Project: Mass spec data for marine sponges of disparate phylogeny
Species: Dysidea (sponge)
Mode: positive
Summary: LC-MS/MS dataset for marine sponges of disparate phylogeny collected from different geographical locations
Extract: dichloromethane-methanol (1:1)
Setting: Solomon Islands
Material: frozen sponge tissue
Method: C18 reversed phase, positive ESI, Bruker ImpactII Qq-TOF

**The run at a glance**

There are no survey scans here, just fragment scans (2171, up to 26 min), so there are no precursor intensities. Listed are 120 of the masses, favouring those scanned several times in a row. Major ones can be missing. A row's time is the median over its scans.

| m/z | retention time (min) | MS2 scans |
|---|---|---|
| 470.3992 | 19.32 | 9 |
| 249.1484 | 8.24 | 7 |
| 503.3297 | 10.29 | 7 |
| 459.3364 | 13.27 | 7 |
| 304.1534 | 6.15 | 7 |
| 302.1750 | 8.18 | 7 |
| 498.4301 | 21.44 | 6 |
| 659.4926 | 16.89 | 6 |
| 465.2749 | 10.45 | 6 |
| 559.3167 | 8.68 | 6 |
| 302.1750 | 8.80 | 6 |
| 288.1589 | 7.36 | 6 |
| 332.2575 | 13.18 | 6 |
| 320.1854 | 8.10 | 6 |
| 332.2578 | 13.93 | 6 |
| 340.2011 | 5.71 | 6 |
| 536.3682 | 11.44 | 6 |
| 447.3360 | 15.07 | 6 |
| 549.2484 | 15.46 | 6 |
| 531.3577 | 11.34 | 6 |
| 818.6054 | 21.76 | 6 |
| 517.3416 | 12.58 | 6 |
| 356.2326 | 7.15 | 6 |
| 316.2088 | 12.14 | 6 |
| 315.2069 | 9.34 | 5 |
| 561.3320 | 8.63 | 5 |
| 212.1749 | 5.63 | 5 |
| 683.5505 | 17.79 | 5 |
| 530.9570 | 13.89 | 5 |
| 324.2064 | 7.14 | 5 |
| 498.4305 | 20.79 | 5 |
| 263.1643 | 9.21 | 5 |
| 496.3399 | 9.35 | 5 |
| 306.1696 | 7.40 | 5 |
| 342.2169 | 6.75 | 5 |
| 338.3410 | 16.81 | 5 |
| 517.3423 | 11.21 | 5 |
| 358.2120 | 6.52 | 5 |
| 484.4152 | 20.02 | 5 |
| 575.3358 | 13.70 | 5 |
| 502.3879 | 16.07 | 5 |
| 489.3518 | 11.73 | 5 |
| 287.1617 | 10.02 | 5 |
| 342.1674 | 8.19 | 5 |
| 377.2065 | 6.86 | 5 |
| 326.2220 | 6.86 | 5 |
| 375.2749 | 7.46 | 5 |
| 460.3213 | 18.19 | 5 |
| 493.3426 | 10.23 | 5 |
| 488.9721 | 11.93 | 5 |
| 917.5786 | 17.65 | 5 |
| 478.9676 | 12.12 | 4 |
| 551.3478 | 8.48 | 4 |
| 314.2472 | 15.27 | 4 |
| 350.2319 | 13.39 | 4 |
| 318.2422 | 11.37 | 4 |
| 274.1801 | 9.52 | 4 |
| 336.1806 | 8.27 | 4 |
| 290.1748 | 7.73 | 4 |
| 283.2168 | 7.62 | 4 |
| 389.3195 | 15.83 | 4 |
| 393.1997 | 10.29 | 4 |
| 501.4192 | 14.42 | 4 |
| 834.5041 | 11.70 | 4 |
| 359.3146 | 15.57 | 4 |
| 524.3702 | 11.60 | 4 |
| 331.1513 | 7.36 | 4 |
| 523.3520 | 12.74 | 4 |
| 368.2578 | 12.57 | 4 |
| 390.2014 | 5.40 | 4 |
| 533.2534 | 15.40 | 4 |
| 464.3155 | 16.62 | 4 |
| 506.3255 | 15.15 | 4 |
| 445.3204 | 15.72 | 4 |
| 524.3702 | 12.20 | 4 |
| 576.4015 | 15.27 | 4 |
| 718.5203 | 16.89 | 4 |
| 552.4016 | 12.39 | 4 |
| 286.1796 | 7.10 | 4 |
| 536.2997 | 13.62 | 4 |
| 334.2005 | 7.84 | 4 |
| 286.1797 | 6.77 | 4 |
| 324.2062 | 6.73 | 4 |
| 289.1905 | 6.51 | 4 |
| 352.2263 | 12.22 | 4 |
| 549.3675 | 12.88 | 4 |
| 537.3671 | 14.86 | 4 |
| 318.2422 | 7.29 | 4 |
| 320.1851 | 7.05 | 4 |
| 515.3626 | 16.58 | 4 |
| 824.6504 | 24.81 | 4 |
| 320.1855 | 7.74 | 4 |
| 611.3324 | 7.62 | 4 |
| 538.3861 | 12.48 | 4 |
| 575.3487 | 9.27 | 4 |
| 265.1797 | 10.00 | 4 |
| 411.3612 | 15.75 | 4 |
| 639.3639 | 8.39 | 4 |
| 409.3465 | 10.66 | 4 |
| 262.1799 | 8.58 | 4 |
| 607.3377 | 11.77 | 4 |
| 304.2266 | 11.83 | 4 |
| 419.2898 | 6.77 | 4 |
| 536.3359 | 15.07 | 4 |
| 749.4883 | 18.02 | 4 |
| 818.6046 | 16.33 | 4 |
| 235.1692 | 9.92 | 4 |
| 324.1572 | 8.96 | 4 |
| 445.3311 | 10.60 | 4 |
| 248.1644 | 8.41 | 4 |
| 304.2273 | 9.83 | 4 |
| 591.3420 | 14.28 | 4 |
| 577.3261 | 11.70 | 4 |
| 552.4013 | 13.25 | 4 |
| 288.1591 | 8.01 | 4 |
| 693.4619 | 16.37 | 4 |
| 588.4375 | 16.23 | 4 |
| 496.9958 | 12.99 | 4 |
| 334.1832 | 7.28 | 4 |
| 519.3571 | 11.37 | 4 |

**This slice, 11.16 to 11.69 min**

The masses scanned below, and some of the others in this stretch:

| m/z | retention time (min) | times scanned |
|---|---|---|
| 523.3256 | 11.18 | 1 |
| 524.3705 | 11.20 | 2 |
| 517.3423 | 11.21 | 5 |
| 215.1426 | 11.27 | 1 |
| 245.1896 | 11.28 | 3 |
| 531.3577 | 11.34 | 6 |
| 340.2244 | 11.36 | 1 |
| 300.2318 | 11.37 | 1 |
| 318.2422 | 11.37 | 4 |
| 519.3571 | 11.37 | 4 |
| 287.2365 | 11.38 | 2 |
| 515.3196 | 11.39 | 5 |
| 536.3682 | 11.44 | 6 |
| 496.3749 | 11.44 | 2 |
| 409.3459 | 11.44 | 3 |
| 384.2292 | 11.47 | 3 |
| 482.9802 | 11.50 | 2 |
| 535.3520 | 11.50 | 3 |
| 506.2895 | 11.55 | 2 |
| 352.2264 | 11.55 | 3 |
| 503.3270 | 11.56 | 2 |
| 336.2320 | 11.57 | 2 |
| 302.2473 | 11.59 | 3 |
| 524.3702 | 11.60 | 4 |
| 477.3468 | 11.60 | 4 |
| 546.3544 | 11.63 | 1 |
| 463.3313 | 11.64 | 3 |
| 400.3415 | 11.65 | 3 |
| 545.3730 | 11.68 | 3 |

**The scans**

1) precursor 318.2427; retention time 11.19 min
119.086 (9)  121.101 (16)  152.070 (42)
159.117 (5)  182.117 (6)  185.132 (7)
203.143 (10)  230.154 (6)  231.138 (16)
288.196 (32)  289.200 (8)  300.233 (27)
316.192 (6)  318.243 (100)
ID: C20H32NO2+; most likely C20H31NO2 as [M+H]+. No structure assigned. Confidence 0.80.
Fragment ions: m/z 119.086 C9H11+ | m/z 152.070 C8H10NO2+ | m/z 159.117 C12H15+ | m/z 182.117 C10H16NO2+ | m/z 185.132 C14H17+ | m/z 203.143 C14H19O+ | m/z 230.154 C15H20NO+ loss of C5H12O | m/z 231.138 C15H19O2+ loss of C5H13N | m/z 288.196 C18H26NO2+ loss of C2H6 | m/z 300.233 C20H30NO+ loss of H2O | m/z 318.243 precursor

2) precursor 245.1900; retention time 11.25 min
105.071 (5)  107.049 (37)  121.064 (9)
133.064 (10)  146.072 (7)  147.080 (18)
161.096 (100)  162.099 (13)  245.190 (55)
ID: Ion formula C17H25O+; adduct and structure open. Confidence 0.99.
Fragment ions: m/z 105.071 C8H9+ | m/z 107.049 C7H7O+ | m/z 121.064 C8H9O+ | m/z 133.064 C9H9O+ | m/z 147.080 C10H11O+ loss of C7H14 | m/z 161.096 C11H13O+ loss of C6H12 | m/z 245.190 precursor

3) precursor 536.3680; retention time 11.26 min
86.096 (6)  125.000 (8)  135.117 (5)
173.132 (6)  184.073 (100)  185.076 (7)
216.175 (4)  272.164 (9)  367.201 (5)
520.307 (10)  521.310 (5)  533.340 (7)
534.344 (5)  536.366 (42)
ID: C27H55NO7P+; most likely C27H54NO7P as [M+H]+. No structure assigned. A better scan would help confirm this. Confidence 0.86.
Fragment ions: m/z 86.096 C5H12N+ | m/z 125.000 C2H6O4P+ | m/z 173.132 C13H17+ | m/z 184.073 C5H15NO4P+ | m/z 272.164 C17H22NO2+ | m/z 536.366 precursor
Chance of each structure for C27H54NO7P [M+H]+: CCCCCCC1CC1CCCCCCCCCC(=O)OCC(O)COP(=O)([O-])OCC[N+](C)(C)C: 15% | none of these: 85%

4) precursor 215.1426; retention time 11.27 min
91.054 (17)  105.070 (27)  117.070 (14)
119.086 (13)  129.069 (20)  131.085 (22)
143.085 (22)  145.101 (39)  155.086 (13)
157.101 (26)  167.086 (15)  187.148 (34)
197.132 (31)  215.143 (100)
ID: Ion formula C15H19O+; adduct and structure open. Confidence 1.00.
Fragment ions: m/z 91.054 C7H7+ | m/z 105.070 C8H9+ | m/z 117.070 C9H9+ loss of C6H10O | m/z 119.086 C9H11+ loss of C6H8O | m/z 129.069 C10H9+ loss of C5H10O | m/z 131.085 C10H11+ loss of C5H8O | m/z 143.085 C11H11+ loss of C4H8O | m/z 145.101 C11H13+ loss of C4H6O | m/z 155.086 C12H11+ loss of C3H8O | m/z 157.101 C12H13+ loss of C3H6O | m/z 167.086 C13H11+ | m/z 187.148 C14H19+ loss of CO | m/z 197.132 C15H17+ loss of H2O | m/z 215.143 precursor

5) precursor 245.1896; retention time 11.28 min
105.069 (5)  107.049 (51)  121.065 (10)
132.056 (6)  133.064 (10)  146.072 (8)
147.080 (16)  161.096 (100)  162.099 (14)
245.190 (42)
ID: Ion formula C17H25O+; adduct and structure open. Confidence 0.99.
Fragment ions: m/z 105.069 C8H9+ | m/z 107.049 C7H7O+ | m/z 121.065 C8H9O+ | m/z 133.064 C9H9O+ | m/z 147.080 C10H11O+ loss of C7H14 | m/z 161.096 C11H13O+ loss of C6H12 | m/z 245.190 precursor

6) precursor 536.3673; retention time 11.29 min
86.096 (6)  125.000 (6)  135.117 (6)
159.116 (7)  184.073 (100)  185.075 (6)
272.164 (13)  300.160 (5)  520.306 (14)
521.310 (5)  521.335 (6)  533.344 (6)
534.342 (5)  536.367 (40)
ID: C27H55NO7P+; most likely C27H54NO7P as [M+H]+. No structure assigned. A better scan would help confirm this. Confidence 0.77.
Fragment ions: m/z 86.096 C5H12N+ | m/z 125.000 C2H6O4P+ | m/z 159.116 C12H15+ | m/z 184.073 C5H15NO4P+ | m/z 272.164 C17H22NO2+ | m/z 536.367 precursor
Chance of each structure for C27H54NO7P [M+H]+: CCCCCCC1CC1CCCCCCCCCC(=O)OCC(O)COP(=O)([O-])OCC[N+](C)(C)C: 14% | none of these: 86%

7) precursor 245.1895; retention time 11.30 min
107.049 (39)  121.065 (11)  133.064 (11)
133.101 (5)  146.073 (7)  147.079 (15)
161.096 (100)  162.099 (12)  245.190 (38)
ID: Ion formula C17H25O+; adduct and structure open. Confidence 0.99.
Fragment ions: m/z 107.049 C7H7O+ | m/z 121.065 C8H9O+ | m/z 133.064 C9H9O+ | m/z 133.101 C10H13+ | m/z 147.079 C10H11O+ loss of C7H14 | m/z 161.096 C11H13O+ loss of C6H12 | m/z 245.190 precursor

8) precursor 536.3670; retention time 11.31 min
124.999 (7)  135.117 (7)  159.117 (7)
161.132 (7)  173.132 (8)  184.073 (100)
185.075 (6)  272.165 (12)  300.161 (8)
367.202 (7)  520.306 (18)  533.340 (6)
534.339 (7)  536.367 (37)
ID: By mass alone: 173.132 C13H17+, 161.132 C12H17+, 159.117 C12H15+.

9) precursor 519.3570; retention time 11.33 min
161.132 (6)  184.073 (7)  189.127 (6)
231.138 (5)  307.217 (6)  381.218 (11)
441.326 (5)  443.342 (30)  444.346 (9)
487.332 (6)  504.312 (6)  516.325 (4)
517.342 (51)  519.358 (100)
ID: Mass differences fit CH4O to 487.332. By mass alone: 161.132 C12H17+. Candidate ion formulas, none certain: C33H47N2O3+ 0.47.

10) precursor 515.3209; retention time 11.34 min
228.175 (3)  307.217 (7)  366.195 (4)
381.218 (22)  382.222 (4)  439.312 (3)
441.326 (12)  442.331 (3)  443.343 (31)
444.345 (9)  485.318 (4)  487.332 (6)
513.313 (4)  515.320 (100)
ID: No annotation.

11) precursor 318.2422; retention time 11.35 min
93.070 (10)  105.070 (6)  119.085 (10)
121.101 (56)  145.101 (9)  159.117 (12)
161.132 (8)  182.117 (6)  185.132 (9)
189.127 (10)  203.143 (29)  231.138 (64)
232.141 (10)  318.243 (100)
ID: Ion formula C20H32NO2+; adduct and structure open. Confidence 0.99. Likely class: Prenol lipids.
Fragment ions: m/z 93.070 C7H9+ | m/z 105.070 C8H9+ | m/z 119.085 C9H11+ | m/z 145.101 C11H13+ | m/z 159.117 C12H15+ | m/z 161.132 C12H17+ | m/z 182.117 C10H16NO2+ | m/z 185.132 C14H17+ | m/z 189.127 C13H17O+ | m/z 203.143 C14H19O+ | m/z 231.138 C15H19O2+ loss of C5H13N | m/z 318.243 precursor

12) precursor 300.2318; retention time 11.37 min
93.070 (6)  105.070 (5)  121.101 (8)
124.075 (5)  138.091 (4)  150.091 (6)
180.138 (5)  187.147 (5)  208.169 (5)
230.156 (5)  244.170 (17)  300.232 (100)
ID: Ion formula C20H30NO+; adduct and structure open. Confidence 1.00.
Fragment ions: m/z 93.070 C7H9+ | m/z 105.070 C8H9+ | m/z 124.075 C7H10NO+ | m/z 138.091 C8H12NO+ | m/z 150.091 C9H12NO+ | m/z 180.138 C11H18NO+ | m/z 187.147 C14H19+ | m/z 208.169 C13H22NO+ loss of C7H8 | m/z 244.170 C16H22NO+ loss of C4H8 | m/z 300.232 precursor

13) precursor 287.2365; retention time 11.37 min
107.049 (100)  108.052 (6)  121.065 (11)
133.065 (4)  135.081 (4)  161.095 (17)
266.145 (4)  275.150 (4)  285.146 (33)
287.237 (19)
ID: Ion formula C20H31O+; adduct and structure open. Confidence 1.00.
Fragment ions: m/z 107.049 C7H7O+ | m/z 121.065 C8H9O+ | m/z 133.065 C9H9O+ | m/z 135.081 C9H11O+ | m/z 161.095 C11H13O+ | m/z 287.237 precursor
Chance of each structure for C20H30O [M+H]+: 14-Isopropylpodocarpa-8,11,13-trien-13-ol, CC(C)c1c(O)ccc2c1CCC1C(C)(C)CCCC21C: 15% | Ferruginol, CC(C)c1cc2c(cc1O)C1(C)CCCC(C)(C)C1CC2: 5% | none of these: 80%

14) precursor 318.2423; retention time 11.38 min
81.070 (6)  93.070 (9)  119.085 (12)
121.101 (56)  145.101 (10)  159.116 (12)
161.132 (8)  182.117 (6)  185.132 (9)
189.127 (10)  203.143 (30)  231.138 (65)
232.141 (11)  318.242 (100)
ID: Ion formula C20H32NO2+; adduct and structure open. Confidence 0.99.
Fragment ions: m/z 81.070 C6H9+ | m/z 93.070 C7H9+ | m/z 119.085 C9H11+ | m/z 145.101 C11H13+ | m/z 159.116 C12H15+ | m/z 161.132 C12H17+ | m/z 182.117 C10H16NO2+ | m/z 185.132 C14H17+ | m/z 189.127 C13H17O+ | m/z 203.143 C14H19O+ | m/z 231.138 C15H19O2+ loss of C5H13N | m/z 318.242 precursor

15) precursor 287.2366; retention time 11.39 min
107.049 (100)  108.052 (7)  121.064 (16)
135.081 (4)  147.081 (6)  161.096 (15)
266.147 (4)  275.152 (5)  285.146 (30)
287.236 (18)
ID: Ion formula C20H31O+; adduct and structure open. Confidence 1.00.
Fragment ions: m/z 107.049 C7H7O+ | m/z 121.064 C8H9O+ | m/z 135.081 C9H11O+ | m/z 147.081 C10H11O+ | m/z 161.096 C11H13O+ | m/z 287.236 precursor
Chance of each structure for C20H30O [M+H]+: 14-Isopropylpodocarpa-8,11,13-trien-13-ol, CC(C)c1c(O)ccc2c1CCC1C(C)(C)CCCC21C: 15% | Ferruginol, CC(C)c1cc2c(cc1O)C1(C)CCCC(C)(C)C1CC2: 5% | none of these: 80%

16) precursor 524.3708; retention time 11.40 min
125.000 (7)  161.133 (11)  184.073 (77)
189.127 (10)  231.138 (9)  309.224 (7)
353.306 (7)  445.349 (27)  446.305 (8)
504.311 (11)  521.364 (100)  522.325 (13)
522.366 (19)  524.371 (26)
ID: [M+H]+ of LPC 18:0, C26H54NO7P (rule-based lipid annotation). Branching and the place of the chain on the backbone are not determined.
Fragment ions: m/z 125.000 C2H6O4P+ | m/z 161.133 C12H17+ | m/z 184.073 C5H15NO4P+ | m/z 189.127 C13H17O+ | m/z 231.138 C15H19O2+ | m/z 353.306 C22H41O3+

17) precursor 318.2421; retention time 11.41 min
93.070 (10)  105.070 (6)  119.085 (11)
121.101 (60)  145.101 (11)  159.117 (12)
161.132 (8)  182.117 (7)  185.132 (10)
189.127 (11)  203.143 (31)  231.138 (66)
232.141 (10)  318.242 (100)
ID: Ion formula C20H32NO2+; adduct and structure open. Confidence 0.99. Likely class: Prenol lipids.
Fragment ions: m/z 93.070 C7H9+ | m/z 105.070 C8H9+ | m/z 119.085 C9H11+ | m/z 145.101 C11H13+ | m/z 159.117 C12H15+ | m/z 161.132 C12H17+ | m/z 182.117 C10H16NO2+ | m/z 185.132 C14H17+ | m/z 189.127 C13H17O+ | m/z 203.143 C14H19O+ | m/z 231.138 C15H19O2+ loss of C5H13N | m/z 318.242 precursor

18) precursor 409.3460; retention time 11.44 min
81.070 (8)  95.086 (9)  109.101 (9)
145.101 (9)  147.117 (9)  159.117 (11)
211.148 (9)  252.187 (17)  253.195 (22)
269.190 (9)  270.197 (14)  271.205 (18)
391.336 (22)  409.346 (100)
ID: Ion formula C29H45O+; adduct and structure open. Confidence 0.96. Likely class: Steroids and steroid derivatives.
Fragment ions: m/z 81.070 C6H9+ | m/z 95.086 C7H11+ | m/z 109.101 C8H13+ | m/z 145.101 C11H13+ | m/z 147.117 C11H15+ | m/z 159.117 C12H15+ | m/z 211.148 C16H19+ | m/z 252.187 C19H24+• | m/z 253.195 C19H25+ | m/z 269.190 C19H25O+ | m/z 270.197 C19H26O+• | m/z 271.205 C19H27O+ | m/z 391.336 C29H43+ loss of H2O | m/z 409.346 precursor

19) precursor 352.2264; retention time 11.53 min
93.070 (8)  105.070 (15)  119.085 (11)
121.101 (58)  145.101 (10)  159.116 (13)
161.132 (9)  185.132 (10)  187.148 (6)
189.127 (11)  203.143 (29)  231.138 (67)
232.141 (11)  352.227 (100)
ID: Ion formula C23H30NO2+; adduct and structure open. Confidence 0.97.
Fragment ions: m/z 93.070 C7H9+ | m/z 105.070 C8H9+ | m/z 119.085 C9H11+ | m/z 145.101 C11H13+ | m/z 159.116 C12H15+ | m/z 161.132 C12H17+ | m/z 185.132 C14H17+ | m/z 187.148 C14H19+ | m/z 189.127 C13H17O+ | m/z 203.143 C14H19O+ | m/z 231.138 C15H19O2+ | m/z 352.227 precursor

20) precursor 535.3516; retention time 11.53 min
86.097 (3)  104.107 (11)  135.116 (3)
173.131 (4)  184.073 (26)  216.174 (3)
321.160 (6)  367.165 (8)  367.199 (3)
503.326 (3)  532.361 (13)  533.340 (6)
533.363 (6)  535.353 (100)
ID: Mass differences fit CH4O to 503.326. By mass alone: 104.107 C5H14NO+, 86.097 C5H12N+. Possible markers: 104.107 (choline).

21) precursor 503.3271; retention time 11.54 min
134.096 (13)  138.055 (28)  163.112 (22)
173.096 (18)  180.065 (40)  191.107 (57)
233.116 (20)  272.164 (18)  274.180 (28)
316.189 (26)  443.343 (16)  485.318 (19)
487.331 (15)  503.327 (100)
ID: Mass differences fit H2O to 485.318. By mass alone: 163.112 C11H15O+, 134.096 C9H12N+. Candidate ion formulas, none certain: C32H43N2O3+ 0.35.

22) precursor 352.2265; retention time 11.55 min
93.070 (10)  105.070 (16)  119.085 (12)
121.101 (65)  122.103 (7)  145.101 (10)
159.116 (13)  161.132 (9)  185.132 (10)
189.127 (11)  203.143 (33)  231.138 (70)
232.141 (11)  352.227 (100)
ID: Ion formula C23H30NO2+; adduct and structure open. Confidence 0.97.
Fragment ions: m/z 93.070 C7H9+ | m/z 105.070 C8H9+ | m/z 119.085 C9H11+ | m/z 145.101 C11H13+ | m/z 159.116 C12H15+ | m/z 161.132 C12H17+ | m/z 185.132 C14H17+ | m/z 189.127 C13H17O+ | m/z 203.143 C14H19O+ | m/z 231.138 C15H19O2+ | m/z 352.227 precursor

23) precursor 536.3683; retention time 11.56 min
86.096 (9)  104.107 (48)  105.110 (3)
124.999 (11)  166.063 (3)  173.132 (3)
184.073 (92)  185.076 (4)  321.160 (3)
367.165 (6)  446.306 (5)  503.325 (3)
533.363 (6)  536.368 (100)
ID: LPC 19:1, C27H54NO7P, [M+H]+; lysophosphatidylcholine by its class-specific fragments.
Fragment ions: m/z 86.096 C5H12N+ | m/z 104.107 C5H14NO+ | m/z 124.999 C2H6O4P+ | m/z 184.073 C5H15NO4P+ | m/z 536.368 precursor

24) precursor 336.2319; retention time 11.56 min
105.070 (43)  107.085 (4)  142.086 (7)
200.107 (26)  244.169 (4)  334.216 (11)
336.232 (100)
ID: C23H30NO+; most likely C23H29NO as [M+H]+. No structure assigned. Confidence 0.91.
Fragment ions: m/z 105.070 C8H9+ | m/z 107.085 C8H11+ | m/z 200.107 C13H14NO+ | m/z 244.169 C16H22NO+ loss of C7H8 | m/z 336.232 precursor
Chance of each structure for C23H29NO [M+H]+: C=C1CCCC2(C)CC3C(=C(C)C(=O)N3CCc3ccccc3)CC12 (in silico): 8% | C=C1C=CCC(C)(C)C1CCC1=CCN(CCc2ccccc2)C1=O (in silico): 4% | none of these: 88%

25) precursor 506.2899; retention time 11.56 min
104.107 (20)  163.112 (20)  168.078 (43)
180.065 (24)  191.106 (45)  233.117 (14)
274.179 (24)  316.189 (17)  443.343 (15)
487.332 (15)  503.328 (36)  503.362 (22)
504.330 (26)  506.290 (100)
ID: By mass alone: 163.112 C11H15O+, 104.107 C5H14NO+. Possible markers: 104.107 (choline).

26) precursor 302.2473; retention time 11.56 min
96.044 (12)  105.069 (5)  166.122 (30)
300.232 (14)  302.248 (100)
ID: Ion formula C20H32NO+; adduct and structure open. Confidence 0.99.
Fragment ions: m/z 96.044 C5H6NO+ | m/z 105.069 C8H9+ | m/z 166.122 C10H16NO+ | m/z 302.248 precursor

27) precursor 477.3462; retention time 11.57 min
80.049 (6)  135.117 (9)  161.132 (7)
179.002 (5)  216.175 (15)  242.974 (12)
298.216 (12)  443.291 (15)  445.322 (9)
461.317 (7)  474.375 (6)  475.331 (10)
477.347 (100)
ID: Best ion formula, uncertain: C31H45N2O2+. Confidence 0.58.
Fragment ions: m/z 80.049 C5H6N+ | m/z 161.132 C12H17+ | m/z 216.175 C15H22N+ | m/z 298.216 C20H28NO+ | m/z 445.322 C30H41N2O+ loss of CH4O | m/z 461.317 C30H41N2O2+ loss of CH4 | m/z 477.347 precursor

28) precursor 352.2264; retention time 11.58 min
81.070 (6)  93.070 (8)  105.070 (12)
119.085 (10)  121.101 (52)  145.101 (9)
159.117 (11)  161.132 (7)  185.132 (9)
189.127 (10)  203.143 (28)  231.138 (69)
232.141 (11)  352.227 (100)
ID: Ion formula C23H30NO2+; adduct and structure open. Confidence 0.97.
Fragment ions: m/z 81.070 C6H9+ | m/z 93.070 C7H9+ | m/z 105.070 C8H9+ | m/z 119.085 C9H11+ | m/z 145.101 C11H13+ | m/z 159.117 C12H15+ | m/z 161.132 C12H17+ | m/z 185.132 C14H17+ | m/z 189.127 C13H17O+ | m/z 203.143 C14H19O+ | m/z 231.138 C15H19O2+ | m/z 352.227 precursor

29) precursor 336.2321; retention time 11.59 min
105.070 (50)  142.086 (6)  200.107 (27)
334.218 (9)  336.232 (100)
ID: C23H30NO+; most likely C23H29NO as [M+H]+. No structure assigned. Confidence 0.76.
Fragment ions: m/z 105.070 C8H9+ | m/z 200.107 C13H14NO+ | m/z 336.232 precursor

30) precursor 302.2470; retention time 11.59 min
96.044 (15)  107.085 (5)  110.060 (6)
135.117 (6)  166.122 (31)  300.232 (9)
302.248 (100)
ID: Ion formula C20H32NO+; adduct and structure open. Confidence 0.99.
Fragment ions: m/z 96.044 C5H6NO+ | m/z 107.085 C8H11+ | m/z 110.060 C6H8NO+ | m/z 166.122 C10H16NO+ | m/z 302.248 precursor

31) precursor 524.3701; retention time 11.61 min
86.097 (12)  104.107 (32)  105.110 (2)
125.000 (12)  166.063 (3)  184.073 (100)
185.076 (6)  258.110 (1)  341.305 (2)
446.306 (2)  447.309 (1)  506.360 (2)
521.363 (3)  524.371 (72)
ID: lysophosphatidylcholine; LPC 18:0; C26H54NO7P; [M+H]+. The spectrum gives chain length, not branching or attachment site.
Fragment ions: m/z 86.097 C5H12N+ | m/z 104.107 C5H14NO+ | m/z 125.000 C2H6O4P+ | m/z 184.073 C5H15NO4P+ | m/z 524.371 precursor

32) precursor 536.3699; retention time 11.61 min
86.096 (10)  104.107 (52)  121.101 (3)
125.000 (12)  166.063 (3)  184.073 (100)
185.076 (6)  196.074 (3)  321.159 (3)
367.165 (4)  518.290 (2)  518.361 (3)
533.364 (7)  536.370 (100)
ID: Fragments are those of a lysophosphatidylcholine. Mass fits LPC 19:1, C27H54NO7P, as [M+H]+. Double-bond position and branching are not determined.
Fragment ions: m/z 86.096 C5H12N+ | m/z 104.107 C5H14NO+ | m/z 125.000 C2H6O4P+ | m/z 184.073 C5H15NO4P+ | m/z 536.370 precursor

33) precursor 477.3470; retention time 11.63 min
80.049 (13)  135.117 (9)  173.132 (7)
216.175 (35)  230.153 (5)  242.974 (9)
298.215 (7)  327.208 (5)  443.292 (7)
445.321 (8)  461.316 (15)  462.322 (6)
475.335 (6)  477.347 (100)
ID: Best ion formula, uncertain: C31H45N2O2+. Confidence 0.58.
Fragment ions: m/z 80.049 C5H6N+ | m/z 173.132 C13H17+ | m/z 216.175 C15H22N+ | m/z 230.153 C15H20NO+ | m/z 298.215 C20H28NO+ | m/z 327.208 C20H27N2O2+ | m/z 445.321 C30H41N2O+ loss of CH4O | m/z 461.316 C30H41N2O2+ loss of CH4 | m/z 477.347 precursor

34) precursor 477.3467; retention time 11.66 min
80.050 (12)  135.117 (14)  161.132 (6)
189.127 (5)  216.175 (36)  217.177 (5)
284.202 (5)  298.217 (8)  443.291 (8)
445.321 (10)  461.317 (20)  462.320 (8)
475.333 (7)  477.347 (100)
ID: Best ion formula, uncertain: C31H45N2O2+. Confidence 0.58.
Fragment ions: m/z 80.050 C5H6N+ | m/z 161.132 C12H17+ | m/z 189.127 C13H17O+ | m/z 216.175 C15H22N+ | m/z 298.217 C20H28NO+ | m/z 445.321 C30H41N2O+ loss of CH4O | m/z 461.317 C30H41N2O2+ loss of CH4 | m/z 477.347 precursor

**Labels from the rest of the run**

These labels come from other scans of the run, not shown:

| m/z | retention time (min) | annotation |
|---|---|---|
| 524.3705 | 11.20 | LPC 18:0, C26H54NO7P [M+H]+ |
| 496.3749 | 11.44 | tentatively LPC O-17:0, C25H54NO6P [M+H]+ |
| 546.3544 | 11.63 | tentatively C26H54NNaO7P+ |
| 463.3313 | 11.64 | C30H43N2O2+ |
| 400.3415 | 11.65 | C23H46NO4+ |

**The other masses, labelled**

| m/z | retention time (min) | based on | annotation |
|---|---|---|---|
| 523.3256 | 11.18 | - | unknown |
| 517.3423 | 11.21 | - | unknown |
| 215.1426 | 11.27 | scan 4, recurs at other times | C15H19O+ (perhaps background, or a peak's tail) |
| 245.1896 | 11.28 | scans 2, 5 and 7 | C17H25O+ |
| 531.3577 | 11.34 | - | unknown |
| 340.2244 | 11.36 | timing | probably [M+Na]+ of the molecule that gives 318.2422 (C20H31NO2) |
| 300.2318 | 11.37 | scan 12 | C20H30NO+ |
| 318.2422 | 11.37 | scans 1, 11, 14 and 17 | probably C20H31NO2 [M+H]+ |
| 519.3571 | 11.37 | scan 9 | unknown |
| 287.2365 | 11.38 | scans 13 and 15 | C20H31O+ |
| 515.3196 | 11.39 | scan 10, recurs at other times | unknown (perhaps background, or a peak's tail) |
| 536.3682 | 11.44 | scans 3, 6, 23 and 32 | LPC 19:1, C27H54NO7P [M+H]+ |
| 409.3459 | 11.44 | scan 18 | C29H45O+ |
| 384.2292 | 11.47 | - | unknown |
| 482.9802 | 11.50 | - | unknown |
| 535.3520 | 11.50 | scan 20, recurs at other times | unknown (perhaps background, or a peak's tail) |
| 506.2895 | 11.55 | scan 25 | unknown |
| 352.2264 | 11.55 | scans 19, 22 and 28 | C23H30NO2+ |
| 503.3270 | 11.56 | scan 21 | unknown |
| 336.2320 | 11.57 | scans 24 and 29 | probably C23H29NO [M+H]+ |
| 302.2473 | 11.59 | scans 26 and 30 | C20H32NO+ |
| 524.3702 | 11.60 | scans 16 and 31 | LPC 18:0, C26H54NO7P [M+H]+ |
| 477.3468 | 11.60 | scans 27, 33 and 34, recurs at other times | tentatively C31H45N2O2+ (perhaps background, or a peak's tail) |
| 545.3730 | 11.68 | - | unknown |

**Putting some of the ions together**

- At 11.37 min, 2 masses probably come from one molecule, C20H31NO2: 318.2422 [M+H]+ and 340.2244 [M+Na]+.